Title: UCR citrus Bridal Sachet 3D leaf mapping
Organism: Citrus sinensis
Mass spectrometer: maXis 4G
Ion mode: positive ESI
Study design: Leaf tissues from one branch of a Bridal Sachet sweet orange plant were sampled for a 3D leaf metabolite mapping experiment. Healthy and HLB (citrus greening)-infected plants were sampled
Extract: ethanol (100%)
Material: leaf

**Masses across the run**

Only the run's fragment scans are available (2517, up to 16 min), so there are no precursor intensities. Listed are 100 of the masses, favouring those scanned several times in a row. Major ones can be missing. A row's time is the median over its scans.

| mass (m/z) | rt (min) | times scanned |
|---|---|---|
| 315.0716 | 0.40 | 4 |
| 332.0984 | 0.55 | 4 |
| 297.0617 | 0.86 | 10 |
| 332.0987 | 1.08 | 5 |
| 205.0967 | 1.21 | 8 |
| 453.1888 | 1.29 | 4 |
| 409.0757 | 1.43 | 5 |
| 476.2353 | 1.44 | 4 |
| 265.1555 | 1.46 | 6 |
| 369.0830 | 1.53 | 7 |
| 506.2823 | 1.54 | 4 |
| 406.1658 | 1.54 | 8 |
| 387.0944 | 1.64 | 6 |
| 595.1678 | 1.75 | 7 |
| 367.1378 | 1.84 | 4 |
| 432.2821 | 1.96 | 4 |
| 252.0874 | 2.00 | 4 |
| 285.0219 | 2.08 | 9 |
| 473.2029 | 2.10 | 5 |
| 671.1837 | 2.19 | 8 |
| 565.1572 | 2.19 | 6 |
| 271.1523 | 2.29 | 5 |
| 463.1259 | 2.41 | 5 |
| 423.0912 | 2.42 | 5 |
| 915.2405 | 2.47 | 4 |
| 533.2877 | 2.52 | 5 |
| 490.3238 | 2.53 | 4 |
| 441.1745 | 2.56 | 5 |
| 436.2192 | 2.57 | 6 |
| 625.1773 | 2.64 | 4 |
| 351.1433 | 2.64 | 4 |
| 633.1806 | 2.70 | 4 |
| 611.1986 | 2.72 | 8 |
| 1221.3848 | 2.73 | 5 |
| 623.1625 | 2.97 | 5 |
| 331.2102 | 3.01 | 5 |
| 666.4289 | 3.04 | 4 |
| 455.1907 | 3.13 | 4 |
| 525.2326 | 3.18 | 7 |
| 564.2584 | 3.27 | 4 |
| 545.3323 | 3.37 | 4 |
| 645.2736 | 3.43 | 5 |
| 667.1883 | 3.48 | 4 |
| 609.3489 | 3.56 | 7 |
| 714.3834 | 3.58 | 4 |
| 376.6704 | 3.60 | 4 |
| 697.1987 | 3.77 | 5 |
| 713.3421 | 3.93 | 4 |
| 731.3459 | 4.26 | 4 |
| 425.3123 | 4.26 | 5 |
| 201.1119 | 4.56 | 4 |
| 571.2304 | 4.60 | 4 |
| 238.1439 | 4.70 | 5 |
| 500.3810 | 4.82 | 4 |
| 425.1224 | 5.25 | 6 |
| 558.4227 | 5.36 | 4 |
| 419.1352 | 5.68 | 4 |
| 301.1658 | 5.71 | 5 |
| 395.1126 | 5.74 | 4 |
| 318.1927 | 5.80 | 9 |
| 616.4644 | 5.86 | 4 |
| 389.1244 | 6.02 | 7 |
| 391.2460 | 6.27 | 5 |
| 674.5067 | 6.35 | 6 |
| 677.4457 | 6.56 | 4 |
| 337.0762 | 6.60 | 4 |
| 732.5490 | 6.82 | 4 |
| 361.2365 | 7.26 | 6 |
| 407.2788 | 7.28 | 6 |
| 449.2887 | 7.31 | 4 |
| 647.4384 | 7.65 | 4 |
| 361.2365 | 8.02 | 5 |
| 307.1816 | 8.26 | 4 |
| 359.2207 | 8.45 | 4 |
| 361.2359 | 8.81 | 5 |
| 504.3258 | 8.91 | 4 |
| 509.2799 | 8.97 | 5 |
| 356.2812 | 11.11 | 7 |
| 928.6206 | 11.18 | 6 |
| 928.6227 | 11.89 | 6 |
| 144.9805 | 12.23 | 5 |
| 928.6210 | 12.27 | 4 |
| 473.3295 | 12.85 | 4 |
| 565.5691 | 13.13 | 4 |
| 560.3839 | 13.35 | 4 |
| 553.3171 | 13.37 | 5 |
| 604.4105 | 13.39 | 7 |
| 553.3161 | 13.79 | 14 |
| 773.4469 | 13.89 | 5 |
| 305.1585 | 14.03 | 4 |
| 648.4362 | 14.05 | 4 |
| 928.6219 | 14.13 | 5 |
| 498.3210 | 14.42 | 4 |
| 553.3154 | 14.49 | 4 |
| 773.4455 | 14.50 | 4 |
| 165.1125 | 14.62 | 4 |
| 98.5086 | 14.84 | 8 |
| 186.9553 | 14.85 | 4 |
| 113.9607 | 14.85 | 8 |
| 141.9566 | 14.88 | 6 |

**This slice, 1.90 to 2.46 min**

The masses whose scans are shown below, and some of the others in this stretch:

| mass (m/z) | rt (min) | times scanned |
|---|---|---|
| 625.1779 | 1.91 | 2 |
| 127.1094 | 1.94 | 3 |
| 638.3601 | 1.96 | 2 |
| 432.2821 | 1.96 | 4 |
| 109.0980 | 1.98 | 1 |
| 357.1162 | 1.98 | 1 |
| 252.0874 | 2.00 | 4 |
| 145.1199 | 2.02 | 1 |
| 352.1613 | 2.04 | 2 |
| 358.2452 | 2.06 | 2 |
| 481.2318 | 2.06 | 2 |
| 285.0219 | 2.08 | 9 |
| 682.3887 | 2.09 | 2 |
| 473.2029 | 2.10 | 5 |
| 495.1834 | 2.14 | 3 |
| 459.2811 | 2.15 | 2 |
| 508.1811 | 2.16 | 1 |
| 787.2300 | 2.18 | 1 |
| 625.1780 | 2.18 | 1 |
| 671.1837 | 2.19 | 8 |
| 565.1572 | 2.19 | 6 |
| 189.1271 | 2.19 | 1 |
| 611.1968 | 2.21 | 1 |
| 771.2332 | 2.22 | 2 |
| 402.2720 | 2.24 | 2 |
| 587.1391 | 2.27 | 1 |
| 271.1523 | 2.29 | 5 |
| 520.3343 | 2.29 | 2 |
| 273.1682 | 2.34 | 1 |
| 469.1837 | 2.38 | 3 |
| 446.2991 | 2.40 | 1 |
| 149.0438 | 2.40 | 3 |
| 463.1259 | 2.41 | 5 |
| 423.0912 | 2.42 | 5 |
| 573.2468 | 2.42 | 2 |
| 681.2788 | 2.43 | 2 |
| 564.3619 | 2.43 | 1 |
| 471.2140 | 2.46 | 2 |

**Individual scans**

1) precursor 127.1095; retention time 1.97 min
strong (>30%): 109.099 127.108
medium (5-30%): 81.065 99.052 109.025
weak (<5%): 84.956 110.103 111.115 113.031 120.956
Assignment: Neutral losses: H2O to 109.099. Small ions: 111.115 C8H15+. No confident formula. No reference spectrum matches.

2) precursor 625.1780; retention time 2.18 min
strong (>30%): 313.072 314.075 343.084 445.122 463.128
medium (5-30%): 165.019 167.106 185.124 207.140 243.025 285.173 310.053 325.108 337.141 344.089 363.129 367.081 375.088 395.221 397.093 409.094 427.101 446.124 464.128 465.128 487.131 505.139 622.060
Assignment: The ion is C28H33O16+. Confidence 0.98.
Fragment ions:
- 487.131 C17H27O16+ (loss of C11H6)
- 427.101 C22H19O9+ (loss of C6H14O7)
- 409.094 C15H21O13+
- 375.088 C15H19O11+
- 367.081 C20H15O7+
- 363.129 C15H23O10+
- 343.084 C11H19O12+
- 337.141 C21H21O4+
- 325.108 C19H17O5+
- 167.106 C10H15O2+
- 165.019 C8H5O4+

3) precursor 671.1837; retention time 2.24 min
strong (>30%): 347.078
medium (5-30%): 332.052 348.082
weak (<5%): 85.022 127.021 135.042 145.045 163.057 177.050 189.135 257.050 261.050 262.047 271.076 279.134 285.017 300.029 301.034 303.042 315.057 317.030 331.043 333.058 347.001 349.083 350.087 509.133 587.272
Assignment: C29H35O18+; most likely C29H34O18 as [M+H]+. No structure assigned. Confidence 0.96.
Chance of each structure for C29H34O18 [M+H]+:
- COc1cc(-c2oc3cc(O)c(OC)c(O)c3c(=O)c2OC2OC(COC3OC(CO)C(O)C(O)C3O)C(O)C(O)C2O)ccc1O 0.08
- Limocitrin 3-O-sophoroside, COc1cc(-c2oc3c(OC)c(O)cc(O)c3c(=O)c2OC2OC(CO)C(O)C(O)C2OC2OC(CO)C(O)C(O)C2O)ccc1O 0.03
- COc1cc(-c2oc3c(OC)c(O)cc(O)c3c(=O)c2OC2OC(COC3OC(CO)C(O)C(O)C3O)C(O)C(O)C2O)ccc1O (in silico) 0.03
- not listed 0.86

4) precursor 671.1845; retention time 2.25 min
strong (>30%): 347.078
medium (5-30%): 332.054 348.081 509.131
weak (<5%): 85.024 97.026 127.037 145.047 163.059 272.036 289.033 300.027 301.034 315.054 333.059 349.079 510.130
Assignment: C29H35O18+; most likely C29H34O18 as [M+H]+. No structure assigned. Confidence 0.98. Likely class: Flavonoids.
Chance of each structure for C29H34O18 [M+H]+:
- COc1cc(-c2oc3cc(O)c(OC)c(O)c3c(=O)c2OC2OC(COC3OC(CO)C(O)C(O)C3O)C(O)C(O)C2O)ccc1O 0.08
- Limocitrin 3-O-sophoroside, COc1cc(-c2oc3c(OC)c(O)cc(O)c3c(=O)c2OC2OC(CO)C(O)C(O)C2OC2OC(CO)C(O)C(O)C2O)ccc1O 0.03
- COc1cc(-c2oc3c(OC)c(O)cc(O)c3c(=O)c2OC2OC(COC3OC(CO)C(O)C(O)C3O)C(O)C(O)C2O)ccc1O (in silico) 0.03
- not listed 0.86

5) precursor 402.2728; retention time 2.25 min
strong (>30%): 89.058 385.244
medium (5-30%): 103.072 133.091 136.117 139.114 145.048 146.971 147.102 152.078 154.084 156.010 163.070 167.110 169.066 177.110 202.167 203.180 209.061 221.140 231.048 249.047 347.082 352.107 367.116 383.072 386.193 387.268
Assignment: Neutral losses: NH3 to 385.244. Small ions: 89.058 C4H9O2+. No confident formula. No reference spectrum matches.

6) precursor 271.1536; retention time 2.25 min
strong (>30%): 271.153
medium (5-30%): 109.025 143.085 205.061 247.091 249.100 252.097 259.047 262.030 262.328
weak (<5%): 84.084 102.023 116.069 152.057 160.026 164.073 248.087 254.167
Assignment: Small ions: 143.085 C11H11+. No confident formula. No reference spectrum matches.

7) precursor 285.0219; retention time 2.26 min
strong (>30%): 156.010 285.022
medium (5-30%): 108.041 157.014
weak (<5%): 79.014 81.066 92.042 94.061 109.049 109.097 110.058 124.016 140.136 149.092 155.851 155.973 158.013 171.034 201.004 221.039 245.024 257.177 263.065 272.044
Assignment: [M+H]+ of C10H9ClN4O2S; best candidate, uncertain: Sulfachloropyridazine, Nc1ccc(S(=O)(=O)Nc2ccc(Cl)nn2)cc1. Confidence 0.64.
Chance of each structure for C10H9ClN4O2S [M+H]+:
- Sulfachloropyridazine, Nc1ccc(S(=O)(=O)Nc2ccc(Cl)nn2)cc1 0.64
- not listed 0.36

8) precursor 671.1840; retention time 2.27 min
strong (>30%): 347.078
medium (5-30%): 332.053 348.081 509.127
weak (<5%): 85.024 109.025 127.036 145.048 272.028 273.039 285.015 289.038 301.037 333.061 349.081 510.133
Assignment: C29H35O18+; most likely C29H34O18 as [M+H]+. No structure assigned. Confidence 0.98.
Fragment ions:
- 509.127 C23H25O13+ (loss of C6H10O5)
- 301.037 C8H13O12+
Chance of each structure for C29H34O18 [M+H]+:
- COc1cc(-c2oc3cc(O)c(OC)c(O)c3c(=O)c2OC2OC(COC3OC(CO)C(O)C(O)C3O)C(O)C(O)C2O)ccc1O 0.08
- Limocitrin 3-O-sophoroside, COc1cc(-c2oc3c(OC)c(O)cc(O)c3c(=O)c2OC2OC(CO)C(O)C(O)C2OC2OC(CO)C(O)C(O)C2O)ccc1O 0.03
- COc1cc(-c2oc3c(OC)c(O)cc(O)c3c(=O)c2OC2OC(COC3OC(CO)C(O)C(O)C3O)C(O)C(O)C2O)ccc1O (in silico) 0.03
- not listed 0.86

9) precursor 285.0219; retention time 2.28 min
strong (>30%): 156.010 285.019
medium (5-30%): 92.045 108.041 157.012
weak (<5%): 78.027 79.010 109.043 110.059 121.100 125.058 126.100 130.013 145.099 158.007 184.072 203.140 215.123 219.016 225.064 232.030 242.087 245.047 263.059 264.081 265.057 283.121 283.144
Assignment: [M+H]+ of C10H9ClN4O2S, probably Sulfachloropyridazine, Nc1ccc(S(=O)(=O)Nc2ccc(Cl)nn2)cc1. Confidence 0.89.
Fragment ions:
- 285.019 C10H10ClN4O2S+ precursor
- 156.010 C6H6NO2S+ (loss of C4H4ClN3)
Chance of each structure for C10H9ClN4O2S [M+H]+:
- Sulfachloropyridazine, Nc1ccc(S(=O)(=O)Nc2ccc(Cl)nn2)cc1 0.89
- Sulfaclozine, Nc1ccc(S(=O)(=O)Nc2cncc(Cl)n2)cc1 0.04
- not listed 0.07

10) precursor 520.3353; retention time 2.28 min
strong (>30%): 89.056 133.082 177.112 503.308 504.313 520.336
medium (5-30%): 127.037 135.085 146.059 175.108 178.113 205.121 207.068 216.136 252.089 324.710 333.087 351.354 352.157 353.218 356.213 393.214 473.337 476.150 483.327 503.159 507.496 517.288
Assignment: [M+NH4]+ of C22H46O12, probably undecaethylene glycol, OCCOCCOCCOCCOCCOCCOCCOCCOCCOCCOCCO. Confidence 0.83.
Fragment ions:
- 520.336 C22H50NO12+ precursor
- 503.308 C22H47O12+ (loss of NH3)
- 216.136 C14H18NO+
- 205.121 C13H17O2+
- 177.112 C8H17O4+
- 127.037 C6H7O3+
Chance of each structure for C22H46O12 [M+NH4]+:
- undecaethylene glycol, OCCOCCOCCOCCOCCOCCOCCOCCOCCOCCOCCO 0.83
- not listed 0.17

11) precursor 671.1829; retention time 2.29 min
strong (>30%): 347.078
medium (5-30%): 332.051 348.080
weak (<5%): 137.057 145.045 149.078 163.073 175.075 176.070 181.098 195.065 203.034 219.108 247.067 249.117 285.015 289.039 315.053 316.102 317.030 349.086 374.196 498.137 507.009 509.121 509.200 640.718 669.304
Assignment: C29H35O18+; most likely C29H34O18 as [M+H]+. No structure assigned. Confidence 0.92.
Chance of each structure for C29H34O18 [M+H]+:
- COc1cc(-c2oc3cc(O)c(OC)c(O)c3c(=O)c2OC2OC(COC3OC(CO)C(O)C(O)C3O)C(O)C(O)C2O)ccc1O 0.08
- Limocitrin 3-O-sophoroside, COc1cc(-c2oc3c(OC)c(O)cc(O)c3c(=O)c2OC2OC(CO)C(O)C(O)C2OC2OC(CO)C(O)C(O)C2O)ccc1O 0.03
- COc1cc(-c2oc3c(OC)c(O)cc(O)c3c(=O)c2OC2OC(COC3OC(CO)C(O)C(O)C3O)C(O)C(O)C2O)ccc1O (in silico) 0.03
- not listed 0.86

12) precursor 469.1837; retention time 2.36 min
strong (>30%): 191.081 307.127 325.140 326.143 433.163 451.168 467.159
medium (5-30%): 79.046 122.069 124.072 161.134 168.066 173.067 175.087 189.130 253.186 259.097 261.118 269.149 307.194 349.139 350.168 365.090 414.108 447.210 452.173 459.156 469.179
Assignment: Neutral losses: 2 H2O to 433.163, C6H10O5 to 307.127. No confident formula. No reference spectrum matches.

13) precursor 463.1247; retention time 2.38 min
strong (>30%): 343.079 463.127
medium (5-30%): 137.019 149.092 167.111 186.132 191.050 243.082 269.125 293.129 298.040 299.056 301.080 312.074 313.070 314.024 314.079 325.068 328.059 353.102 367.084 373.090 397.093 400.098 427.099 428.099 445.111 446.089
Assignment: Neutral losses: H2O to 445.111. No confident formula. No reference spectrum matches.

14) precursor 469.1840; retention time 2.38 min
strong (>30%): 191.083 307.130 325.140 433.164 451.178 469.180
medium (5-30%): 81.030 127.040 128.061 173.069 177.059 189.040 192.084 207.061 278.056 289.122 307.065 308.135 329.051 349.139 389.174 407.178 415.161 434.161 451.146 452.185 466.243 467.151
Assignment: Neutral losses: 2 H2O to 433.164, C6H10O5 to 307.130, C6H12O6 to 289.122. No confident formula. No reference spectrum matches.

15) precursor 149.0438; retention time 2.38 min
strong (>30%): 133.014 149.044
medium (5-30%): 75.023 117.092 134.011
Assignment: C5H9O5+; most likely C5H8O5 as [M+H]+. No structure assigned. A better scan would help confirm this. Confidence 0.78.
Fragment ions:
- 149.044 C5H9O5+ precursor
- 133.014 C4H5O5+ (loss of CH4)
Chance of each structure for C5H8O5 [M+H]+:
- Ribono-1,4-lactone, O=C1OC(CO)C(O)C1O 0.30
- Citramalic acid, CC(O)(CC(=O)O)C(=O)O 0.03
- not listed 0.67

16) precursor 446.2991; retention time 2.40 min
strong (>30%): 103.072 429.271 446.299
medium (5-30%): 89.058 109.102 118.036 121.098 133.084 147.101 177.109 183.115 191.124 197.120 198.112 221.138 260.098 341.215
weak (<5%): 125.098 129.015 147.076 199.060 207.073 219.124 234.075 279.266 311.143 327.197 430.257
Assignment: C19H44NO10+; most likely C19H40O10 as [M+NH4]+. No structure assigned. A better scan would help confirm this. Confidence 0.88.
Fragment ions:
- 446.299 C19H44NO10+ precursor
- 429.271 C19H41O10+ (loss of NH3)
- 341.215 C15H33O8+ (loss of C4H11NO2)
- 327.197 C14H31O8+ (loss of C5H13NO2)
- 260.098 C7H18NO9+ (loss of C12H26O)
- 221.138 C10H21O5+
- 199.060 C9H11O5+
- 198.112 C10H16NO3+
- 183.115 C14H15+
- 147.101 C7H15O3+
- 133.084 C6H13O3+
- 109.102 C8H13+
- 89.058 C4H9O2+
Chance of each structure for C19H40O10 [M+NH4]+:
- nonaethylene glycol monomethyl ether, COCCOCCOCCOCCOCCOCCOCCOCCOCCO 0.42
- not listed 0.58

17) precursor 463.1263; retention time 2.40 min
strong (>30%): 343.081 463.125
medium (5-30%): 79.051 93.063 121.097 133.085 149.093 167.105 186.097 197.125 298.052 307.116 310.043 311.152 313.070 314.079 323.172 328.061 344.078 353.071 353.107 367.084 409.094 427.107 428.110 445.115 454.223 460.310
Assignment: Ion formula probably C22H23O11+.

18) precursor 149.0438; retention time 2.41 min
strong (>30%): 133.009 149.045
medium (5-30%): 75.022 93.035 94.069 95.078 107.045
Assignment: Ion formula probably C5H9O5+. A better scan would help confirm this.

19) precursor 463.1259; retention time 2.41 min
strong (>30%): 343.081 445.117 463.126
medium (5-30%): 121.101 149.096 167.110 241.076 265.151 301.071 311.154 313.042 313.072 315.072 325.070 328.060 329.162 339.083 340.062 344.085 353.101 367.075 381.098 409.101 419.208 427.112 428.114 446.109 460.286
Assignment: The ion is C22H23O11+. A better scan would help confirm this.

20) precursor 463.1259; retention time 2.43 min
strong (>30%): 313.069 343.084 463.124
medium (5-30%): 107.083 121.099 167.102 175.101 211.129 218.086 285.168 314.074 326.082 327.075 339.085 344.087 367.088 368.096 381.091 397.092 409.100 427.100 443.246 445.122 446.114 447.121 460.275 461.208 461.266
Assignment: Ion formula probably C22H23O11+.

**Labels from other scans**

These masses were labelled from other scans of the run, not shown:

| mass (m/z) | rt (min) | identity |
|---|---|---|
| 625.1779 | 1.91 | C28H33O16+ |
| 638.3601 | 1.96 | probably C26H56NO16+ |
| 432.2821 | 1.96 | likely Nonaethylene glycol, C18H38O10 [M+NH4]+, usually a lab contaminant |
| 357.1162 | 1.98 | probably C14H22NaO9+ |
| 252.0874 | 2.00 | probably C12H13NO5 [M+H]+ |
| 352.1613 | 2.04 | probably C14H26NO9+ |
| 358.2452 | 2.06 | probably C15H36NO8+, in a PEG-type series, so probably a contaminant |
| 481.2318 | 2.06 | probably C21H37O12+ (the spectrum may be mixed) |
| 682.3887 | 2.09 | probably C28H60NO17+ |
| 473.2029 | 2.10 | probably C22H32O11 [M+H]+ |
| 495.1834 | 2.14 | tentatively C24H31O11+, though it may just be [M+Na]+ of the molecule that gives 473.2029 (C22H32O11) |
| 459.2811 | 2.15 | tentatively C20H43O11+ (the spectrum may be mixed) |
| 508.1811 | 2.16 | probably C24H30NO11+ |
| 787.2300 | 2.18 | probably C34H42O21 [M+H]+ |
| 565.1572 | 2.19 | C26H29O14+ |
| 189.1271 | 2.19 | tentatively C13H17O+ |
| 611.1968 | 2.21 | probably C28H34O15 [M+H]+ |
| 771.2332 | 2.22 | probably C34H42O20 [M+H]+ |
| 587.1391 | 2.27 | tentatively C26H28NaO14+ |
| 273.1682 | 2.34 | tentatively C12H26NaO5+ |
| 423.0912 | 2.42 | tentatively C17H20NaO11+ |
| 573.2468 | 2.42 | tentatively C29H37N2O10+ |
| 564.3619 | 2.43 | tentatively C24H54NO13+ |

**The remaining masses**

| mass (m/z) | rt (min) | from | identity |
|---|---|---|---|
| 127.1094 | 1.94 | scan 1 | unknown |
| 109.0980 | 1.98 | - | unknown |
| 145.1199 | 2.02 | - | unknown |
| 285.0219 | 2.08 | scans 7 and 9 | likely Sulfachloropyridazine, C10H9ClN4O2S [M+H]+, often an added standard |
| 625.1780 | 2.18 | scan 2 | C28H33O16+ |
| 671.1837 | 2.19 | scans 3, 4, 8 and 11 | probably C29H34O18 [M+H]+ |
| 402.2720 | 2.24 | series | probably a PEG-type polymer or detergent, one of a series 44.026 Da apart in neutral mass |
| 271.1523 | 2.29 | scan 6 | unknown |
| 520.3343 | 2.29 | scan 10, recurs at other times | likely undecaethylene glycol, C22H46O12 [M+NH4]+, usually a lab contaminant (perhaps background, or a peak's tail) |
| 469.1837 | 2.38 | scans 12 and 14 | unknown |
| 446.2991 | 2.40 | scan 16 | probably C19H40O10 [M+NH4]+, in a PEG-type series, so probably a contaminant |
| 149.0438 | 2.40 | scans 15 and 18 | probably C5H8O5 [M+H]+ |
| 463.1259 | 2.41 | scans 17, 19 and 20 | tentatively C22H23O11+ |
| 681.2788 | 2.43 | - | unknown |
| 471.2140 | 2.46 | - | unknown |